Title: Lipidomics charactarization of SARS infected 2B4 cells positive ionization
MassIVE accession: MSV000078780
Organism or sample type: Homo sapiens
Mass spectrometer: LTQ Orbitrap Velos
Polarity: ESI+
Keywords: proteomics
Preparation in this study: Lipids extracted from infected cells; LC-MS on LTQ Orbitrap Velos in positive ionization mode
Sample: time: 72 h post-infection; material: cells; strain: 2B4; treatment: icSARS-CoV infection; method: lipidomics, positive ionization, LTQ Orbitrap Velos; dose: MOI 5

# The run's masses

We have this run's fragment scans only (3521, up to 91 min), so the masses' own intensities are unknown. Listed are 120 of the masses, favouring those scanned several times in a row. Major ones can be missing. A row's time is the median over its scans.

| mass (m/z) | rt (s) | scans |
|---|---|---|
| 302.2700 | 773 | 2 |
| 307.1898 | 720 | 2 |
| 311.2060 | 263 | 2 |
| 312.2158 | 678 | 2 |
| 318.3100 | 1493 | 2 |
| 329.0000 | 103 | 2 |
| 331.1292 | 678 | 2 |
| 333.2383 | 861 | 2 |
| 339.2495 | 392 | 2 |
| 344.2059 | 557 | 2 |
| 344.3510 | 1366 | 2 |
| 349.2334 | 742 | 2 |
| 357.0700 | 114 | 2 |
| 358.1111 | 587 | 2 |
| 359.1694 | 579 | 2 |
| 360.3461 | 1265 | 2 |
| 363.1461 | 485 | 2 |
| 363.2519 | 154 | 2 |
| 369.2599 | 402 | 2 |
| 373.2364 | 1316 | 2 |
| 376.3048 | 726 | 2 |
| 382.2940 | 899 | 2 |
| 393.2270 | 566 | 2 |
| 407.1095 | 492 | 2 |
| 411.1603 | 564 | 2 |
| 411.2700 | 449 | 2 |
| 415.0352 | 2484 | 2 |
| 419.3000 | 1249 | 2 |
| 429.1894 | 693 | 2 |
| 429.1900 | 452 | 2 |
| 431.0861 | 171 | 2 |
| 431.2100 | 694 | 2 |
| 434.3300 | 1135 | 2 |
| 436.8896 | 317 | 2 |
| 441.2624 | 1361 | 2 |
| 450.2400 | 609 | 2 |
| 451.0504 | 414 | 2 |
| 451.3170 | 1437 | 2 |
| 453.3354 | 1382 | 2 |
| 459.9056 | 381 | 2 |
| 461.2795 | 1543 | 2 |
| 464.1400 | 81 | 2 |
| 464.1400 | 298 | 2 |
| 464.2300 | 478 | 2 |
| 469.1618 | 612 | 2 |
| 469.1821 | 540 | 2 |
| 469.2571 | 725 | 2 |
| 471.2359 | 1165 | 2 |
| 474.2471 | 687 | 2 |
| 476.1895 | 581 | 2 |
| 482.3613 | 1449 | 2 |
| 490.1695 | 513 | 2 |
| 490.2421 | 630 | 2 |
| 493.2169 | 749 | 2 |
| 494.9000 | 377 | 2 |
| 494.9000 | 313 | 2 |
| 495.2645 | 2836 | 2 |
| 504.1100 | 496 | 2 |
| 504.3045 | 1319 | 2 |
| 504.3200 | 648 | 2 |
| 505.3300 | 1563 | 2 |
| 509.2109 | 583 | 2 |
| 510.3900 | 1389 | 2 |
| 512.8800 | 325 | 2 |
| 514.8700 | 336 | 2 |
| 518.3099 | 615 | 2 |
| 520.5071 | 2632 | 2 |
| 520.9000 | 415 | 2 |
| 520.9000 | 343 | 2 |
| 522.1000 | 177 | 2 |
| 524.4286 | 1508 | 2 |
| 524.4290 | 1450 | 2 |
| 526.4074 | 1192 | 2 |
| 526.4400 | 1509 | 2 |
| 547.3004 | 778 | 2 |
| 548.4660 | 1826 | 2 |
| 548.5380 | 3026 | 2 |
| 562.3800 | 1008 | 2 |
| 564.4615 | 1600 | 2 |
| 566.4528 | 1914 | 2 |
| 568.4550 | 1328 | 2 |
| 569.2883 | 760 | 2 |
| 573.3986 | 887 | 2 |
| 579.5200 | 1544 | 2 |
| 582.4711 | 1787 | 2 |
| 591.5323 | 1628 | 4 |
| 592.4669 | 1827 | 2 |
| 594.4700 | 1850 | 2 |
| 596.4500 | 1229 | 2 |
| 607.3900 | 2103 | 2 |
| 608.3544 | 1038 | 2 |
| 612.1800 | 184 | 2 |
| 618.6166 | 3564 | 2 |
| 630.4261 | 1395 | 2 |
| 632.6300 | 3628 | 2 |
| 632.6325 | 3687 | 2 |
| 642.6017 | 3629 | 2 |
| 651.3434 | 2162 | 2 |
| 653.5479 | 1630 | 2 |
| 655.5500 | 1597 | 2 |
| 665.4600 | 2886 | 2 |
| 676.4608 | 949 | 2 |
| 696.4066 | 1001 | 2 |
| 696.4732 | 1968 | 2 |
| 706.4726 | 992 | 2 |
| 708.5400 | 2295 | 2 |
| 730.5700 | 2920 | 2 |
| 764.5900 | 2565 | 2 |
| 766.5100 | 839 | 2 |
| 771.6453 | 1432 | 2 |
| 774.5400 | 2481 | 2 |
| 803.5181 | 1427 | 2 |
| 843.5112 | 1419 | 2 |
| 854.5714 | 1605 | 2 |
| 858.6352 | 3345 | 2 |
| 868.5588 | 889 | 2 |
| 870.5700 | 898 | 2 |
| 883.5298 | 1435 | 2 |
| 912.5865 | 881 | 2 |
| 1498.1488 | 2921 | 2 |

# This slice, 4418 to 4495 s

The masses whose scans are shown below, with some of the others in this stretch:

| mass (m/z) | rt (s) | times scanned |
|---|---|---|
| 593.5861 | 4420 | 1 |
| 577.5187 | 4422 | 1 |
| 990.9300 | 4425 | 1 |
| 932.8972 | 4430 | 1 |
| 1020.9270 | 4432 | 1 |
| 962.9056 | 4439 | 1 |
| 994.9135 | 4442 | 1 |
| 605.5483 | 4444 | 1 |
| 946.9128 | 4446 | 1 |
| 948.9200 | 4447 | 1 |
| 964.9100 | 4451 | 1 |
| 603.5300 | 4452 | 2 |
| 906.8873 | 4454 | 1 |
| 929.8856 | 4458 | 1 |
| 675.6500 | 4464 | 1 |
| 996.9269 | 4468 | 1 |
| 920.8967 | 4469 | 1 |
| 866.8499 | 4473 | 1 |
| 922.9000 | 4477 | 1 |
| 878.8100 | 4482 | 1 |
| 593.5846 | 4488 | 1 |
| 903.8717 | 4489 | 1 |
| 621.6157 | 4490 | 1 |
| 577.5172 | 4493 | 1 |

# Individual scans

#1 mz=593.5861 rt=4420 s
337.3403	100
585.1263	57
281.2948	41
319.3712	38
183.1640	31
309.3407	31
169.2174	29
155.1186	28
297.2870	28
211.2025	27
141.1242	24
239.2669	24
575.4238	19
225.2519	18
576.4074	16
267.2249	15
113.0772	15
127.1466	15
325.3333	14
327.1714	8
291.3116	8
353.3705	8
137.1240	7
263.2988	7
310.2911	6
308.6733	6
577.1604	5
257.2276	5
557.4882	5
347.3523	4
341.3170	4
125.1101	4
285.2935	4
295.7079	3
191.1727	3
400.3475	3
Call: Ion formula probably C39H77O3+. This scan alone may not settle the call. Some main peaks are unassigned, so the spectrum may be mixed.

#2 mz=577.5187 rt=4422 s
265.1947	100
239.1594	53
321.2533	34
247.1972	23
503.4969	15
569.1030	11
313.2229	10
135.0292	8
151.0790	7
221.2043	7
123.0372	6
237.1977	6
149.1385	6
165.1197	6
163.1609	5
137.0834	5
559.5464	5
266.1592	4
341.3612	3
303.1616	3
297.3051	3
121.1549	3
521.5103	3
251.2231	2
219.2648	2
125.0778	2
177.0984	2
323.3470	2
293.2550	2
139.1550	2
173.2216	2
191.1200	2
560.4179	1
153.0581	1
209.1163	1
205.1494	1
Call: Ion formula probably C37H69O4+. This scan alone may not settle the call.

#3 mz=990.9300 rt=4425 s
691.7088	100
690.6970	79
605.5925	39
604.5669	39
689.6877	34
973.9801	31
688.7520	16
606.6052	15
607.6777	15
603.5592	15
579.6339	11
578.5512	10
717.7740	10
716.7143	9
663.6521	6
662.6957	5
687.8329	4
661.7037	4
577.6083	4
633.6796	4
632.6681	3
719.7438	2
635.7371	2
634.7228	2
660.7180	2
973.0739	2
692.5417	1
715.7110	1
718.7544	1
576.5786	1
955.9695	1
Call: Ion formula probably C63H122NO6+. What was isolated is the M+2 isotope of that ion.

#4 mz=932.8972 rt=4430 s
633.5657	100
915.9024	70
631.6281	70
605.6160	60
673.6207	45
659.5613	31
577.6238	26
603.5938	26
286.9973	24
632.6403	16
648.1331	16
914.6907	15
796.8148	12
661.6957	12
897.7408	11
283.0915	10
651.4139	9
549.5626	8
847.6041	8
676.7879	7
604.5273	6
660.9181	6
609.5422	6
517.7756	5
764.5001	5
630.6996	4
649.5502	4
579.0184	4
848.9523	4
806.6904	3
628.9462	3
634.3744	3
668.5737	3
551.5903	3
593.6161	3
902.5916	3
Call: Ion C60H118NO5+, likely [M+H]+ of C60H117NO5; structure open.

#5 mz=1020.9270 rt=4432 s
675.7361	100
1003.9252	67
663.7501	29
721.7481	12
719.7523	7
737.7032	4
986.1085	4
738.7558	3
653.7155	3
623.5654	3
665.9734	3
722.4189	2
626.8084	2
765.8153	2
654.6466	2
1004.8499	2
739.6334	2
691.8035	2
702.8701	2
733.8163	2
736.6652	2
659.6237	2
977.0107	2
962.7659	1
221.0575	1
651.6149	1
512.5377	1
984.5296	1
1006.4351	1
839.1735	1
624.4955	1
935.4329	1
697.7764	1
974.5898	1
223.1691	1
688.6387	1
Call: Ion formula probably C67H122NO5+. This ion alone may not settle the call. Confidence 0.58.
Annotated peaks:
  1003.9252 = C67H121NO4+•
  721.7481 = C51H95N+•
  675.7361 = C47H95O+

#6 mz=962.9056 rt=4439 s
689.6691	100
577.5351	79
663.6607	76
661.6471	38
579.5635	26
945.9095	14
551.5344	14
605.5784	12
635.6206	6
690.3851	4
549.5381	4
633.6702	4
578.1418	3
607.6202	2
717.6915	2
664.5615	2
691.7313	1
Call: Ion formula probably C61H120NO6+. This scan alone may not settle the call. Confidence 0.88.
Annotated peaks:
  663.6607 = C44H87O3+
  661.6471 = C44H85O3+

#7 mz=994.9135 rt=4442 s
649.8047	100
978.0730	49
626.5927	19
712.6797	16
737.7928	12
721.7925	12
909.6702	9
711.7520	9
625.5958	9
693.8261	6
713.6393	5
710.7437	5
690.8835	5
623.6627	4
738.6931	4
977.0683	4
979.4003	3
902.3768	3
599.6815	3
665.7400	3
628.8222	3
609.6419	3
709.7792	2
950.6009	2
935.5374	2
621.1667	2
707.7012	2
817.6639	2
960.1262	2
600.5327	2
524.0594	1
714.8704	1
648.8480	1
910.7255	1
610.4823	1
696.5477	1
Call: Ion formula probably C63H121NNaO5+. This ion alone may not settle the call.

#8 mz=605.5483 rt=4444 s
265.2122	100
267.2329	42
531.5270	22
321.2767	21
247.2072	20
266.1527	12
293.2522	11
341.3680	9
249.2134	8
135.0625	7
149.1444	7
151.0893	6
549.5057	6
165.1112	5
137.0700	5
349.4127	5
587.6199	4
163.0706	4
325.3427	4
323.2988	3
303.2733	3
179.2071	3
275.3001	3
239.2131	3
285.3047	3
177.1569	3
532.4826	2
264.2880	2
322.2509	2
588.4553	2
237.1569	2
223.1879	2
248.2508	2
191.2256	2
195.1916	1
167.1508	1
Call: Ion formula probably C39H73O4+.

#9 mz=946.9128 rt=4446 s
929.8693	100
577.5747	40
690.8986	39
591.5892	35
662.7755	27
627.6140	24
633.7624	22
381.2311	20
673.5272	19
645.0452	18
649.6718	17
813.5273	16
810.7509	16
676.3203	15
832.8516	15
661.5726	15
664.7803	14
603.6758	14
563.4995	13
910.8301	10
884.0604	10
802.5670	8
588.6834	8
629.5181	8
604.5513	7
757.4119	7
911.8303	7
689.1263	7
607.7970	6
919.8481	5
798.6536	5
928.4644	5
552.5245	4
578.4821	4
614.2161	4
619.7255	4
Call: Ion formula probably C61H120NO5+. This scan alone may not settle the call.

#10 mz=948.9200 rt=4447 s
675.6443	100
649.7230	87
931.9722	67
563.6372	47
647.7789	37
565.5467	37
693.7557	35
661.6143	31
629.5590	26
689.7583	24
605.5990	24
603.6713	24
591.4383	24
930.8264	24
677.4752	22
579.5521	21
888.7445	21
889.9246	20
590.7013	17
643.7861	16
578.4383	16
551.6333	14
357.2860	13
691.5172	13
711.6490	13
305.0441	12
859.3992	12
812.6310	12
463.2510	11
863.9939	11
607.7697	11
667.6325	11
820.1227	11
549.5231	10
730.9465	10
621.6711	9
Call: Ion formula probably C61H120NO5+. What was isolated is the M+2 isotope of that ion.

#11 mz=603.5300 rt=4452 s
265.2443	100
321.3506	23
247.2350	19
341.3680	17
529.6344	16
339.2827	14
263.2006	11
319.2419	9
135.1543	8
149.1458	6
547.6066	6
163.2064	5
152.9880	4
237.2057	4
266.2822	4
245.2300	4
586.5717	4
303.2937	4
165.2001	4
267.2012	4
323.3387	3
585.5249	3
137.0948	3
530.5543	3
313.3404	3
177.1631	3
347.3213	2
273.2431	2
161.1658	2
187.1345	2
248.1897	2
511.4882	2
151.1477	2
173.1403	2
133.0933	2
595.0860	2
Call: Composition C39H71O4+; not identified further. This scan alone may not settle the call. Some main peaks are unassigned, so the spectrum may be mixed.

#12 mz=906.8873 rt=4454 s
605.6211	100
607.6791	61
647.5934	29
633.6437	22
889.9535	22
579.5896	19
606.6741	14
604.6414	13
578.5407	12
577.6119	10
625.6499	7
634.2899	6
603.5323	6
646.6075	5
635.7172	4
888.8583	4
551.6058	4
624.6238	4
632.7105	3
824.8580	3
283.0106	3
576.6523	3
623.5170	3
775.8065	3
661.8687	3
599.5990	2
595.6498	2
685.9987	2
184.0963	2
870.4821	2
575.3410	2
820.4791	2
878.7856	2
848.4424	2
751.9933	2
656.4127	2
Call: Ion formula probably C58H116NO5+. This scan alone may not settle the call.

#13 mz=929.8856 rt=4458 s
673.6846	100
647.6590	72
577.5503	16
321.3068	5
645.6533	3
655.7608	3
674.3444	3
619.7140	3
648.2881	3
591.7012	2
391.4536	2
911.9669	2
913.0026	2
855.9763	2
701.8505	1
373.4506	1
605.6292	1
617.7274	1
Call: Ion formula probably C61H117O5+.
Annotated peaks:
  673.6846 = C46H89O2+

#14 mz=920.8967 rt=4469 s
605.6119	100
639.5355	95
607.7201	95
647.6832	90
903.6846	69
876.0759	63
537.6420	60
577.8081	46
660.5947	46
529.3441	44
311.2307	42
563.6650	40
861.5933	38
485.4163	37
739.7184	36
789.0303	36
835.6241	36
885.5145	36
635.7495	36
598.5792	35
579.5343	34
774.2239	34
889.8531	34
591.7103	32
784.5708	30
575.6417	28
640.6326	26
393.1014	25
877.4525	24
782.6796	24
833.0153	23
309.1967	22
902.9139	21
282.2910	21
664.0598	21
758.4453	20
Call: Ion formula probably C59H118NO5+. This scan alone may not settle the call.

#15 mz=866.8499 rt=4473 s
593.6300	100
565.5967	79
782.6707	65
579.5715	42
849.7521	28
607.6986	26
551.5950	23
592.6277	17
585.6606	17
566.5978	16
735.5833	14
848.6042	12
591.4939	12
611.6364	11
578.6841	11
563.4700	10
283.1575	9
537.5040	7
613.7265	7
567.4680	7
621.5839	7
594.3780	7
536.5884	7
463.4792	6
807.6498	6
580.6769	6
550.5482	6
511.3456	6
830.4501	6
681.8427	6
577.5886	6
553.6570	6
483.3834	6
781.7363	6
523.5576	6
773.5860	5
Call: Ion formula probably C55H112NO5+. This scan alone may not settle the call.

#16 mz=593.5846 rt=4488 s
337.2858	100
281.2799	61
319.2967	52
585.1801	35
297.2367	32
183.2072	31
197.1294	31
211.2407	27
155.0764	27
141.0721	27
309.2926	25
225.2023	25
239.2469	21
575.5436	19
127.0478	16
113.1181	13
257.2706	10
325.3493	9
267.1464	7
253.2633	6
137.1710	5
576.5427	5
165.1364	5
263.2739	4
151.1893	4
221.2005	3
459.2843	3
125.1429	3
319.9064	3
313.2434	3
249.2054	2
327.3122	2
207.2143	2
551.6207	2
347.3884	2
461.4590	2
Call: Ion formula probably C39H77O3+. This scan alone may not settle the call. Some main peaks are unassigned, so the spectrum may be mixed.

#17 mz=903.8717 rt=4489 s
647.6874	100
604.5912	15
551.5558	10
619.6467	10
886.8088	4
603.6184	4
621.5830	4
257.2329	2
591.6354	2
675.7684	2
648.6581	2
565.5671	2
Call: Ion formula probably C59H115O5+. This ion alone may not settle the call.

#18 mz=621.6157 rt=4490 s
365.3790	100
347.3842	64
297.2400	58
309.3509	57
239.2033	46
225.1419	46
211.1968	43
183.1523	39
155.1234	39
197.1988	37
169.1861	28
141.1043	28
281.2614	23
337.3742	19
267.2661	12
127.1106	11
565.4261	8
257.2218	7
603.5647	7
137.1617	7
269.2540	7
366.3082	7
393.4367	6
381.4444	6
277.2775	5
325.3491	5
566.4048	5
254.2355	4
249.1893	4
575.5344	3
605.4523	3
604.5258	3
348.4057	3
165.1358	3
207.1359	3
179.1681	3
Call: Ion formula probably C41H81O3+. Some main peaks are unassigned, so the spectrum may be mixed.

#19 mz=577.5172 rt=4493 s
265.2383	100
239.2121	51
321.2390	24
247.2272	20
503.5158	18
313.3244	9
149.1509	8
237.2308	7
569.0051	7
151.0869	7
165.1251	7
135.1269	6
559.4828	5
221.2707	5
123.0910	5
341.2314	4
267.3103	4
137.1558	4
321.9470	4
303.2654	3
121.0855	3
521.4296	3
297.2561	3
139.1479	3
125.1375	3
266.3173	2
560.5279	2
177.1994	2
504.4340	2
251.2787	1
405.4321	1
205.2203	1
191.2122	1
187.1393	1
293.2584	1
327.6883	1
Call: Composition C37H69O4+; not identified further. This scan alone may not settle the call.

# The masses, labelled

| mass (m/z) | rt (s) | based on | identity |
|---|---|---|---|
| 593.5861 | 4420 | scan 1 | tentatively C39H77O3+ (the spectrum may be mixed) |
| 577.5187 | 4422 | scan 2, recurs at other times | tentatively C37H69O4+ (perhaps background, or a peak's tail) |
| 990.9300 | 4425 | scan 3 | perhaps an isotope peak of C63H122NO6+ |
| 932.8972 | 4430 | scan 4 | probably C60H117NO5 [M+H]+ |
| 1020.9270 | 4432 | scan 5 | tentatively C67H122NO5+ |
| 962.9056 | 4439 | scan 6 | tentatively C61H120NO6+ |
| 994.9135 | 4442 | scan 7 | tentatively C63H121NNaO5+ |
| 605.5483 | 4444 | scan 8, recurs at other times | tentatively C39H73O4+ (perhaps background, or a peak's tail) |
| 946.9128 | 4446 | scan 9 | tentatively C61H120NO5+ |
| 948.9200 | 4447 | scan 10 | perhaps an isotope peak of C61H120NO5+ |
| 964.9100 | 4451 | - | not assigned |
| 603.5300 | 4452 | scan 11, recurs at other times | probably C39H71O4+ (the spectrum may be mixed) (perhaps background, or a peak's tail) |
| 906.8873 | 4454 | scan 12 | tentatively C58H116NO5+ |
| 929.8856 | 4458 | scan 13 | tentatively C61H117O5+ |
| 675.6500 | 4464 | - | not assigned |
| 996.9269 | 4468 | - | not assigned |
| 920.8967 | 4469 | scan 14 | tentatively C59H118NO5+ |
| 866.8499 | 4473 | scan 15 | tentatively C55H112NO5+ |
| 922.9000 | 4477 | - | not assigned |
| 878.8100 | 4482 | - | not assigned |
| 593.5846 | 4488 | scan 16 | tentatively C39H77O3+ (the spectrum may be mixed) |
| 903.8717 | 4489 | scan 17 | tentatively C59H115O5+ |
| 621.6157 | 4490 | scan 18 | tentatively C41H81O3+ (the spectrum may be mixed) |
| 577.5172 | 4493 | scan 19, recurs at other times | probably C37H69O4+ (perhaps background, or a peak's tail) |